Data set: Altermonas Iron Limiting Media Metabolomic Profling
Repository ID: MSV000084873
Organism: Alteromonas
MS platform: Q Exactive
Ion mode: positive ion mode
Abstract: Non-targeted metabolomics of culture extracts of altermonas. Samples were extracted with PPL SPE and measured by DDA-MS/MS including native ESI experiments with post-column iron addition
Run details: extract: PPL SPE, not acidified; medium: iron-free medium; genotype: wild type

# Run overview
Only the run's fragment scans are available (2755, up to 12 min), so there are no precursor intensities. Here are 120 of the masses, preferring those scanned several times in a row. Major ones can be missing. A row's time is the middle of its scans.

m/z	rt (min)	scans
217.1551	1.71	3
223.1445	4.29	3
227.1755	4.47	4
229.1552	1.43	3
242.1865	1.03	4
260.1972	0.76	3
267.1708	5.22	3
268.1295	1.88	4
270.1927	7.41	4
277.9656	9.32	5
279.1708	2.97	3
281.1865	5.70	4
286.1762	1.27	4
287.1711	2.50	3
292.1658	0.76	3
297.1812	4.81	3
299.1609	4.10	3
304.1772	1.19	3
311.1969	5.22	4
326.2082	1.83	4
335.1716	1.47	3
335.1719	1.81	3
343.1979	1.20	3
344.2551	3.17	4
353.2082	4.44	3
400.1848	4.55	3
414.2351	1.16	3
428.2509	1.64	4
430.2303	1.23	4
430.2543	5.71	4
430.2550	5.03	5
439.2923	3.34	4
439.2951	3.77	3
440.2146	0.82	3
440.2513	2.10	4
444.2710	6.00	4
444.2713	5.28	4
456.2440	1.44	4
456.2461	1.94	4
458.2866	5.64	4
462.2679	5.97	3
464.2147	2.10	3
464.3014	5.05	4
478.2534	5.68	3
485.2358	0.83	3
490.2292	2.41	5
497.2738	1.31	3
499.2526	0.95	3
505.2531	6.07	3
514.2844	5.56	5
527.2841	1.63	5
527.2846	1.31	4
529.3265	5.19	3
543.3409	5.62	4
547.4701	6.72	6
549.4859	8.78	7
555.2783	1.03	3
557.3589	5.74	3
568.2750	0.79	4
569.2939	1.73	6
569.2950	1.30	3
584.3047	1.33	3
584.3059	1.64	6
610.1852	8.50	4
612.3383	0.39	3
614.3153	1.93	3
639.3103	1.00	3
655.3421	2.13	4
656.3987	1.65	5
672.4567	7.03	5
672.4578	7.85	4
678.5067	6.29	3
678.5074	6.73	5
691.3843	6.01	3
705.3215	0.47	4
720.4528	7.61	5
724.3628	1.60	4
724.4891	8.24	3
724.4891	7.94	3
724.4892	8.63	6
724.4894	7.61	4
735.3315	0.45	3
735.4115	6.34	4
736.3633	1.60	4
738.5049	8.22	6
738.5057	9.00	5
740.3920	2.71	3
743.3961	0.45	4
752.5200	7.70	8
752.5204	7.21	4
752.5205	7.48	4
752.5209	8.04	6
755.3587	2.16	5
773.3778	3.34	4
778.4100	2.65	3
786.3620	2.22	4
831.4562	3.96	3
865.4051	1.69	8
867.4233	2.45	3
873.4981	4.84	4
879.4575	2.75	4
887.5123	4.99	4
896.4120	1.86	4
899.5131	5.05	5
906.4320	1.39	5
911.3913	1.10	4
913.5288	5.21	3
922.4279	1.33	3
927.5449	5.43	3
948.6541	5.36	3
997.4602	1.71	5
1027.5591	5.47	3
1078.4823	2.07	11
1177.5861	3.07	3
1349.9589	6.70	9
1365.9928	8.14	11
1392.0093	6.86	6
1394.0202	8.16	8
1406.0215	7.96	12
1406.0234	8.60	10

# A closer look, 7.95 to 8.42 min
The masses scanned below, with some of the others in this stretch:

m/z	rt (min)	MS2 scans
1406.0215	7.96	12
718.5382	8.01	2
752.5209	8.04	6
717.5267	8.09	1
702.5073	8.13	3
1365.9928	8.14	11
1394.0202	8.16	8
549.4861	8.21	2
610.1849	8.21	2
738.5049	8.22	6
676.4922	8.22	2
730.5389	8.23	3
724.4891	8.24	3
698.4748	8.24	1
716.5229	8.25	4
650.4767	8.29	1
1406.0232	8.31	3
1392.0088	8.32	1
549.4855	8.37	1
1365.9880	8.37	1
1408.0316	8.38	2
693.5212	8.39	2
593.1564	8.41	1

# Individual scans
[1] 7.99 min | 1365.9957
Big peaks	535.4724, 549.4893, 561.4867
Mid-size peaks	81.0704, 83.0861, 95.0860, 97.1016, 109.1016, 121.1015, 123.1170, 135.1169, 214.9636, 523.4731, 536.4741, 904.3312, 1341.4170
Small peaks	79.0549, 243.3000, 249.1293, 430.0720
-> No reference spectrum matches. Formula: undetermined. Fragments with one fitting formula: 135.1169 C10H15+, 123.1170 C9H15+, 121.1015 C9H13+, 109.1016 C8H13+, 97.1016 C7H13+, 95.0860 C7H11+, 83.0861 C6H11+, 81.0704 C6H9+.

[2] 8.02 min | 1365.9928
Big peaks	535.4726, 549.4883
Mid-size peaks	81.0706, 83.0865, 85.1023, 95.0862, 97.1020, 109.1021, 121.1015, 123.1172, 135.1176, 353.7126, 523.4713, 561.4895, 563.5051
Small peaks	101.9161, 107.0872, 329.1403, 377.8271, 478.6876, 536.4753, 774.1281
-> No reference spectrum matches. Formula: undetermined. Fragments with one fitting formula: 135.1176 C10H15+, 123.1172 C9H15+, 121.1015 C9H13+, 95.0862 C7H11+, 81.0706 C6H9+.

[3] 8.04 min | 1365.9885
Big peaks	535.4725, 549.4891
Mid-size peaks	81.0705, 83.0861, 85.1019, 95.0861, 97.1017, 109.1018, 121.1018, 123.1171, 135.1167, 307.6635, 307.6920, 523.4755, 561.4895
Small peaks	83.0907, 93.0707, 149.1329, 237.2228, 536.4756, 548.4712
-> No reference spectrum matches. Formula: undetermined. Fragments with one fitting formula: 135.1167 C10H15+, 123.1171 C9H15+, 121.1018 C9H13+, 109.1018 C8H13+, 97.1017 C7H13+, 95.0861 C7H11+, 85.1019 C6H13+, 83.0861 C6H11+, 81.0705 C6H9+.

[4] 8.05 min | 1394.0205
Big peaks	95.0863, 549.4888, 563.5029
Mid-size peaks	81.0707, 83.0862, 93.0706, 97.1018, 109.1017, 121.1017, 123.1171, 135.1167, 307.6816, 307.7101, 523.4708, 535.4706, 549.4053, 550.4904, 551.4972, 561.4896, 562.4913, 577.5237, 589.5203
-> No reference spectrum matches. Formula: undetermined. Fragments with one fitting formula: 135.1167 C10H15+, 123.1171 C9H15+, 121.1017 C9H13+, 109.1017 C8H13+, 97.1018 C7H13+, 95.0863 C7H11+, 93.0706 C7H9+, 83.0862 C6H11+.

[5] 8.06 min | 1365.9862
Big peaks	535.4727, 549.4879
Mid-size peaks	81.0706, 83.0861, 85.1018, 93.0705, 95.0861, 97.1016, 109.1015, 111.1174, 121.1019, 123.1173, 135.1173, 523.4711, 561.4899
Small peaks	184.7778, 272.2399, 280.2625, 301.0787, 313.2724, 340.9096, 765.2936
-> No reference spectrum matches. Formula: undetermined. Fragments with one fitting formula: 135.1173 C10H15+, 123.1173 C9H15+, 121.1019 C9H13+, 111.1174 C8H15+, 109.1015 C8H13+, 97.1016 C7H13+, 95.0861 C7H11+, 93.0705 C7H9+, 85.1018 C6H13+, 83.0861 C6H11+, 81.0706 C6H9+.

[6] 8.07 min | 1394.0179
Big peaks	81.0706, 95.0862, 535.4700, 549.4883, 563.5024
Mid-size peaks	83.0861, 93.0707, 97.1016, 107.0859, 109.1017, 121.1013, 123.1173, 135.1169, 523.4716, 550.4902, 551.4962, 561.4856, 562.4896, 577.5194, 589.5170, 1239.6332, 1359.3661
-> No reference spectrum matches. Formula: undetermined. Fragments with one fitting formula: 135.1169 C10H15+, 123.1173 C9H15+, 121.1013 C9H13+, 109.1017 C8H13+, 107.0859 C8H11+, 97.1016 C7H13+, 95.0862 C7H11+, 83.0861 C6H11+, 81.0706 C6H9+.

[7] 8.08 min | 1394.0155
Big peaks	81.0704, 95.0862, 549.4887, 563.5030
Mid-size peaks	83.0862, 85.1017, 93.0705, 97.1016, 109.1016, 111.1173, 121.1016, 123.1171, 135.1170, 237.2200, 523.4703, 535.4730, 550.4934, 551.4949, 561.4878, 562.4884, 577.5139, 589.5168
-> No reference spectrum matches. Formula: undetermined. Fragments with one fitting formula: 135.1170 C10H15+, 123.1171 C9H15+, 121.1016 C9H13+, 111.1173 C8H15+, 109.1016 C8H13+, 97.1016 C7H13+, 95.0862 C7H11+, 93.0705 C7H9+, 85.1017 C6H13+, 83.0862 C6H11+, 81.0704 C6H9+.

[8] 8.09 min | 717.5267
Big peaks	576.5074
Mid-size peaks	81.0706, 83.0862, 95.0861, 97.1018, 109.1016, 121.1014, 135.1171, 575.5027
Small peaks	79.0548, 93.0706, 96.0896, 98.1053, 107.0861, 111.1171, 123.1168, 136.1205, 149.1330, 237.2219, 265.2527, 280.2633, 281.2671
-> The ion is C39H75NO8P+. What was isolated is the M+1 isotope of that ion.

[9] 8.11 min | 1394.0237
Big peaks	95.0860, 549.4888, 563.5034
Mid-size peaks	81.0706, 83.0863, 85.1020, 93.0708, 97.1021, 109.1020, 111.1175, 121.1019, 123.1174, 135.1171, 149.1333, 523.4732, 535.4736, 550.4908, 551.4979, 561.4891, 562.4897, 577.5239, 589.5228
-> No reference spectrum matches. Formula: undetermined. Fragments with one fitting formula: 149.1333 C11H17+, 135.1171 C10H15+, 123.1174 C9H15+, 121.1019 C9H13+, 111.1175 C8H15+, 95.0860 C7H11+, 85.1020 C6H13+, 81.0706 C6H9+.

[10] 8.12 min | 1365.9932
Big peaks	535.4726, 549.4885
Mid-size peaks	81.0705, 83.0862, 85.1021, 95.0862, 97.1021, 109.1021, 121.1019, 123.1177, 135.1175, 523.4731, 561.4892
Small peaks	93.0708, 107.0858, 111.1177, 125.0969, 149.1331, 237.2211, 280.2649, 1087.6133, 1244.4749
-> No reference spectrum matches. Formula: undetermined. Fragments with one fitting formula: 135.1175 C10H15+, 123.1177 C9H15+, 121.1019 C9H13+, 95.0862 C7H11+, 83.0862 C6H11+, 81.0705 C6H9+.

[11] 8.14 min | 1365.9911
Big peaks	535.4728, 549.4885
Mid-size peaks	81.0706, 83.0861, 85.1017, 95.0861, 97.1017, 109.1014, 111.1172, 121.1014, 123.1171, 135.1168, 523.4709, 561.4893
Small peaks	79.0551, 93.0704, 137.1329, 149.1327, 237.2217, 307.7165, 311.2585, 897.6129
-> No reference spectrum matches. Formula: undetermined. Fragments with one fitting formula: 135.1168 C10H15+, 123.1171 C9H15+, 121.1014 C9H13+, 111.1172 C8H15+, 109.1014 C8H13+, 97.1017 C7H13+, 95.0861 C7H11+, 85.1017 C6H13+, 83.0861 C6H11+, 81.0706 C6H9+.

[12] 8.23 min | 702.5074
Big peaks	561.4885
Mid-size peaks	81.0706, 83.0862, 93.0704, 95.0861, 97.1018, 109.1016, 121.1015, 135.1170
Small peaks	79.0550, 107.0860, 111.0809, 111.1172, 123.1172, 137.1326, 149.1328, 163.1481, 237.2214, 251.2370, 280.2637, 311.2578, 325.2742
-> PE 33:2, C38H72NO8P, [M+H]+; phosphatidylethanolamine by its class-specific fragments.
Fragment ions:
m/z 81.0706 C6H9+
m/z 83.0862 C6H11+
m/z 93.0704 C7H9+
m/z 95.0861 C7H11+
m/z 97.1018 C7H13+
m/z 107.0860 C8H11+
m/z 109.1016 C8H13+
m/z 121.1015 C9H13+
m/z 123.1172 C9H15+
m/z 135.1170 C10H15+
m/z 561.4885 C36H65O4+

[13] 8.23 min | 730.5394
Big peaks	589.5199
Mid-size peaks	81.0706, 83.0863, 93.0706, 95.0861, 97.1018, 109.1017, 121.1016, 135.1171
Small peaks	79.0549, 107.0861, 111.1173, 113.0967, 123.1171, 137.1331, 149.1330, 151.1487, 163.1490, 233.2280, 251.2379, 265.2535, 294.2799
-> Level 3: PE 35:2 | C40H76NO8P | [M+H]+. Only the total of carbons and double bonds is known.
Fragment ions:
m/z 81.0706 C6H9+
m/z 83.0863 C6H11+
m/z 93.0706 C7H9+
m/z 95.0861 C7H11+
m/z 97.1018 C7H13+
m/z 109.1017 C8H13+
m/z 121.1016 C9H13+
m/z 135.1171 C10H15+
m/z 589.5199 C38H69O4+

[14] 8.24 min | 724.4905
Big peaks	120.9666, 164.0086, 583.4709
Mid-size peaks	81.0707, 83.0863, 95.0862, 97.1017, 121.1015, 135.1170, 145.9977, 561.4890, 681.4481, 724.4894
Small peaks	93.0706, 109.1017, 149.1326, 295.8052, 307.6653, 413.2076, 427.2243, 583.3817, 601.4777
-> Ion C38H72NNaO8P+, likely [M+Na]+ of C38H72NO8P; structure open. Confidence 0.99. Likely class: Glycerophospholipids.
Fragment ions:
m/z 81.0707 C6H9+
m/z 83.0863 C6H11+
m/z 95.0862 C7H11+
m/z 97.1017 C7H13+
m/z 121.1015 C9H13+
m/z 135.1170 C10H15+
m/z 145.9977 C2H6NNaO3P+
m/z 164.0086 C2H8NNaO4P+
m/z 561.4890 C36H65O4+
m/z 681.4481 C36H67NaO8P+ (C2H5N lost)
m/z 724.4894 C38H72NNaO8P+ (precursor)

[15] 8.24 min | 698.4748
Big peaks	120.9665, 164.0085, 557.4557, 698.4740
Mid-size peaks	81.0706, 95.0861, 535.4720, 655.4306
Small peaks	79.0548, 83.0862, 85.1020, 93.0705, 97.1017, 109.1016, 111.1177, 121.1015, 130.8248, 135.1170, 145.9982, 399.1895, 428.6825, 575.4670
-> Ion C36H70NNaO8P+, likely [M+Na]+ of C36H70NO8P; structure open. Confidence 0.96. Likely class: Glycerophospholipids.
Fragment ions:
m/z 81.0706 C6H9+
m/z 83.0862 C6H11+
m/z 95.0861 C7H11+
m/z 109.1016 C8H13+
m/z 121.1015 C9H13+
m/z 164.0085 C2H8NNaO4P+
m/z 557.4557 C34H62NaO4+
m/z 655.4306 C34H65NaO8P+ (C2H5N lost)
m/z 698.4740 C36H70NNaO8P+ (precursor)

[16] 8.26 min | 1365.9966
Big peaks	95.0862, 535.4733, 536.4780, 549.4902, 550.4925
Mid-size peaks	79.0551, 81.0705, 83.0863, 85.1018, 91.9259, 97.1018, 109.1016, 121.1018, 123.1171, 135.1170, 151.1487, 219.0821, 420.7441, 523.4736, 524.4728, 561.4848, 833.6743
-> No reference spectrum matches. Formula: undetermined. Fragments with one fitting formula: 151.1487 C11H19+, 135.1170 C10H15+, 123.1171 C9H15+, 121.1018 C9H13+, 109.1016 C8H13+, 97.1018 C7H13+, 95.0862 C7H11+, 85.1018 C6H13+, 83.0863 C6H11+, 81.0705 C6H9+.

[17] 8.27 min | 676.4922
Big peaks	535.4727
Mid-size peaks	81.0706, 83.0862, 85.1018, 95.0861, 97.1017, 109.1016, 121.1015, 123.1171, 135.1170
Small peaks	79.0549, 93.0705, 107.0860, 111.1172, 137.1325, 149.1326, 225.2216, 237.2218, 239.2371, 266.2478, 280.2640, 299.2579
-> phosphatidylethanolamine; PE 31:1; C36H70NO8P; [M+H]+.
Fragment ions:
m/z 81.0706 C6H9+
m/z 83.0862 C6H11+
m/z 85.1018 C6H13+
m/z 95.0861 C7H11+
m/z 97.1017 C7H13+
m/z 109.1016 C8H13+
m/z 121.1015 C9H13+
m/z 123.1171 C9H15+
m/z 135.1170 C10H15+
m/z 535.4727 C34H63O4+

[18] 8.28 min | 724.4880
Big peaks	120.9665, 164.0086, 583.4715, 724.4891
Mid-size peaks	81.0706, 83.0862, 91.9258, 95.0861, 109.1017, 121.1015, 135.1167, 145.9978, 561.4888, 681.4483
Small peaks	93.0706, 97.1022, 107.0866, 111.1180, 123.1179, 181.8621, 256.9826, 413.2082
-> Ion C38H72NNaO8P+, likely [M+Na]+ of C38H72NO8P; structure open. Confidence 0.99. Likely class: Glycerophospholipids.
Fragment ions:
m/z 81.0706 C6H9+
m/z 83.0862 C6H11+
m/z 95.0861 C7H11+
m/z 97.1022 C7H13+
m/z 109.1017 C8H13+
m/z 121.1015 C9H13+
m/z 135.1167 C10H15+
m/z 145.9978 C2H6NNaO3P+
m/z 164.0086 C2H8NNaO4P+
m/z 561.4888 C36H65O4+
m/z 681.4483 C36H67NaO8P+ (C2H5N lost)
m/z 724.4891 C38H72NNaO8P+ (precursor)

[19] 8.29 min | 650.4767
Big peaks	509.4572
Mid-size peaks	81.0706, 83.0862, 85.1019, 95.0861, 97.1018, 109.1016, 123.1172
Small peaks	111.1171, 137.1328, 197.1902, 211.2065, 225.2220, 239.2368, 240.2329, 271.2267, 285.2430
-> Level 3: PE 29:0 | C34H68NO8P | [M+H]+.
Fragment ions:
m/z 81.0706 C6H9+
m/z 83.0862 C6H11+
m/z 85.1019 C6H13+
m/z 95.0861 C7H11+
m/z 97.1018 C7H13+
m/z 109.1016 C8H13+
m/z 123.1172 C9H15+
m/z 509.4572 C32H61O4+

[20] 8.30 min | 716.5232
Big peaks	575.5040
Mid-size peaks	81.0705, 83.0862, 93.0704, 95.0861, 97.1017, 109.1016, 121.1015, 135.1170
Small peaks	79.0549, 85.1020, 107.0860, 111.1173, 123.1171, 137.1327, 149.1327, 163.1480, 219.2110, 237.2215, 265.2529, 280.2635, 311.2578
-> [M+H]+ of PE 34:2, C39H74NO8P (rule-based lipid annotation). Sum composition; the individual chains are not resolved.
Fragment ions:
m/z 81.0705 C6H9+
m/z 83.0862 C6H11+
m/z 93.0704 C7H9+
m/z 95.0861 C7H11+
m/z 97.1017 C7H13+
m/z 107.0860 C8H11+
m/z 109.1016 C8H13+
m/z 121.1015 C9H13+
m/z 123.1171 C9H15+
m/z 135.1170 C10H15+
m/z 149.1327 C11H17+
m/z 237.2215 C16H29O+
m/z 575.5040 C37H67O4+

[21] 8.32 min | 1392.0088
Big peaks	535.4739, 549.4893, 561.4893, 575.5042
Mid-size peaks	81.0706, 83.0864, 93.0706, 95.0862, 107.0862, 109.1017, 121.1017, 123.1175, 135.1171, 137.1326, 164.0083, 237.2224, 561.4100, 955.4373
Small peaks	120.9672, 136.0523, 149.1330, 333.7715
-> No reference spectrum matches. Formula: undetermined. Fragments with one fitting formula: 137.1326 C10H17+, 135.1171 C10H15+, 123.1175 C9H15+, 121.1017 C9H13+, 109.1017 C8H13+, 107.0862 C8H11+, 95.0862 C7H11+, 93.0706 C7H9+, 81.0706 C6H9+.

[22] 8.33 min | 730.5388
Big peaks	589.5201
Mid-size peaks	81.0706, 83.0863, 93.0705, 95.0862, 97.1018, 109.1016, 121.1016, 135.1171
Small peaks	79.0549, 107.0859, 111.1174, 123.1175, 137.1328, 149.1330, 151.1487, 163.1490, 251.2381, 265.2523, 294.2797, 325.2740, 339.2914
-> Level 3: PE 35:2 | C40H76NO8P | [M+H]+. Sum composition; the individual chains are not resolved.
Fragment ions:
m/z 81.0706 C6H9+
m/z 83.0863 C6H11+
m/z 93.0705 C7H9+
m/z 95.0862 C7H11+
m/z 97.1018 C7H13+
m/z 107.0859 C8H11+
m/z 109.1016 C8H13+
m/z 121.1016 C9H13+
m/z 135.1171 C10H15+
m/z 589.5201 C38H69O4+

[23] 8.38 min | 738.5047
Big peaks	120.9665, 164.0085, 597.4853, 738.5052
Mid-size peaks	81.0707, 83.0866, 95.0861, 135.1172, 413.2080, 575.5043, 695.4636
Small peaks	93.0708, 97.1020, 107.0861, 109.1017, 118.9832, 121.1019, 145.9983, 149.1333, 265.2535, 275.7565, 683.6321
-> Ion C39H74NNaO8P+, likely [M+Na]+ of C39H74NO8P; structure open. Confidence 0.90. Likely class: Glycerophospholipids.
Fragment ions:
m/z 81.0707 C6H9+
m/z 83.0866 C6H11+
m/z 95.0861 C7H11+
m/z 107.0861 C8H11+
m/z 135.1172 C10H15+
m/z 164.0085 C2H8NNaO4P+
m/z 575.5043 C37H67O4+
m/z 597.4853 C37H66NaO4+
m/z 695.4636 C37H69NaO8P+ (C2H5N lost)
m/z 738.5052 C39H74NNaO8P+ (precursor)

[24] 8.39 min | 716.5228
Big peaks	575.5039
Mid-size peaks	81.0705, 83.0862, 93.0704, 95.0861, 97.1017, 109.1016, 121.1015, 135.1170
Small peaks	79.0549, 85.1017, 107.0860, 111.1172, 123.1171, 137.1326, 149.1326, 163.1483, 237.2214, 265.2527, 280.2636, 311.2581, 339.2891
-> phosphatidylethanolamine; PE 34:2; C39H74NO8P; [M+H]+. Sum composition; the individual chains are not resolved.
Fragment ions:
m/z 81.0705 C6H9+
m/z 83.0862 C6H11+
m/z 93.0704 C7H9+
m/z 95.0861 C7H11+
m/z 97.1017 C7H13+
m/z 107.0860 C8H11+
m/z 109.1016 C8H13+
m/z 111.1172 C8H15+
m/z 121.1015 C9H13+
m/z 123.1171 C9H15+
m/z 135.1170 C10H15+
m/z 265.2527 C18H33O+
m/z 280.2636 C18H34NO+
m/z 575.5039 C37H67O4+

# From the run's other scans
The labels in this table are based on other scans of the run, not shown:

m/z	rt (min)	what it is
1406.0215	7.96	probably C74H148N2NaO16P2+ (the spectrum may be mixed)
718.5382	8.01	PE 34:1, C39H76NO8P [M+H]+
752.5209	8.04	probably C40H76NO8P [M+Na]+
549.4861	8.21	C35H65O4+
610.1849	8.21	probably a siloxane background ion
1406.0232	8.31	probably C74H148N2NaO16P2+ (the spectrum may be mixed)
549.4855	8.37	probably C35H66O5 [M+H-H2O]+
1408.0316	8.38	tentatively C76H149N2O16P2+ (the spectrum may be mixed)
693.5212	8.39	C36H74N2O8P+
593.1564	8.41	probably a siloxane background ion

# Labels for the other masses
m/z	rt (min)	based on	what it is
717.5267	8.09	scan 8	perhaps an isotope peak of C39H75NO8P+
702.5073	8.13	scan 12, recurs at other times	PE 33:2, C38H72NO8P [M+H]+ (perhaps background, or a peak's tail)
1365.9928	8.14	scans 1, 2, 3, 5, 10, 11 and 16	unlabelled
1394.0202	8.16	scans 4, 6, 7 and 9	unlabelled
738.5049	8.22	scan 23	probably C39H74NO8P [M+Na]+
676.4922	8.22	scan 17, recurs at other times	PE 31:1, C36H70NO8P [M+H]+ (perhaps background, or a peak's tail)
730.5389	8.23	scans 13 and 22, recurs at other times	PE 35:2, C40H76NO8P [M+H]+ (perhaps background, or a peak's tail)
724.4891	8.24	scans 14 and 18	probably C38H72NO8P [M+Na]+
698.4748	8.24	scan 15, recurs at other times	probably C36H70NO8P [M+Na]+ (perhaps background, or a peak's tail)
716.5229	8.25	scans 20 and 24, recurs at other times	PE 34:2, C39H74NO8P [M+H]+ (perhaps background, or a peak's tail)
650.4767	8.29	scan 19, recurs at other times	PE 29:0, C34H68NO8P [M+H]+ (perhaps background, or a peak's tail)
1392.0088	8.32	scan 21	unlabelled
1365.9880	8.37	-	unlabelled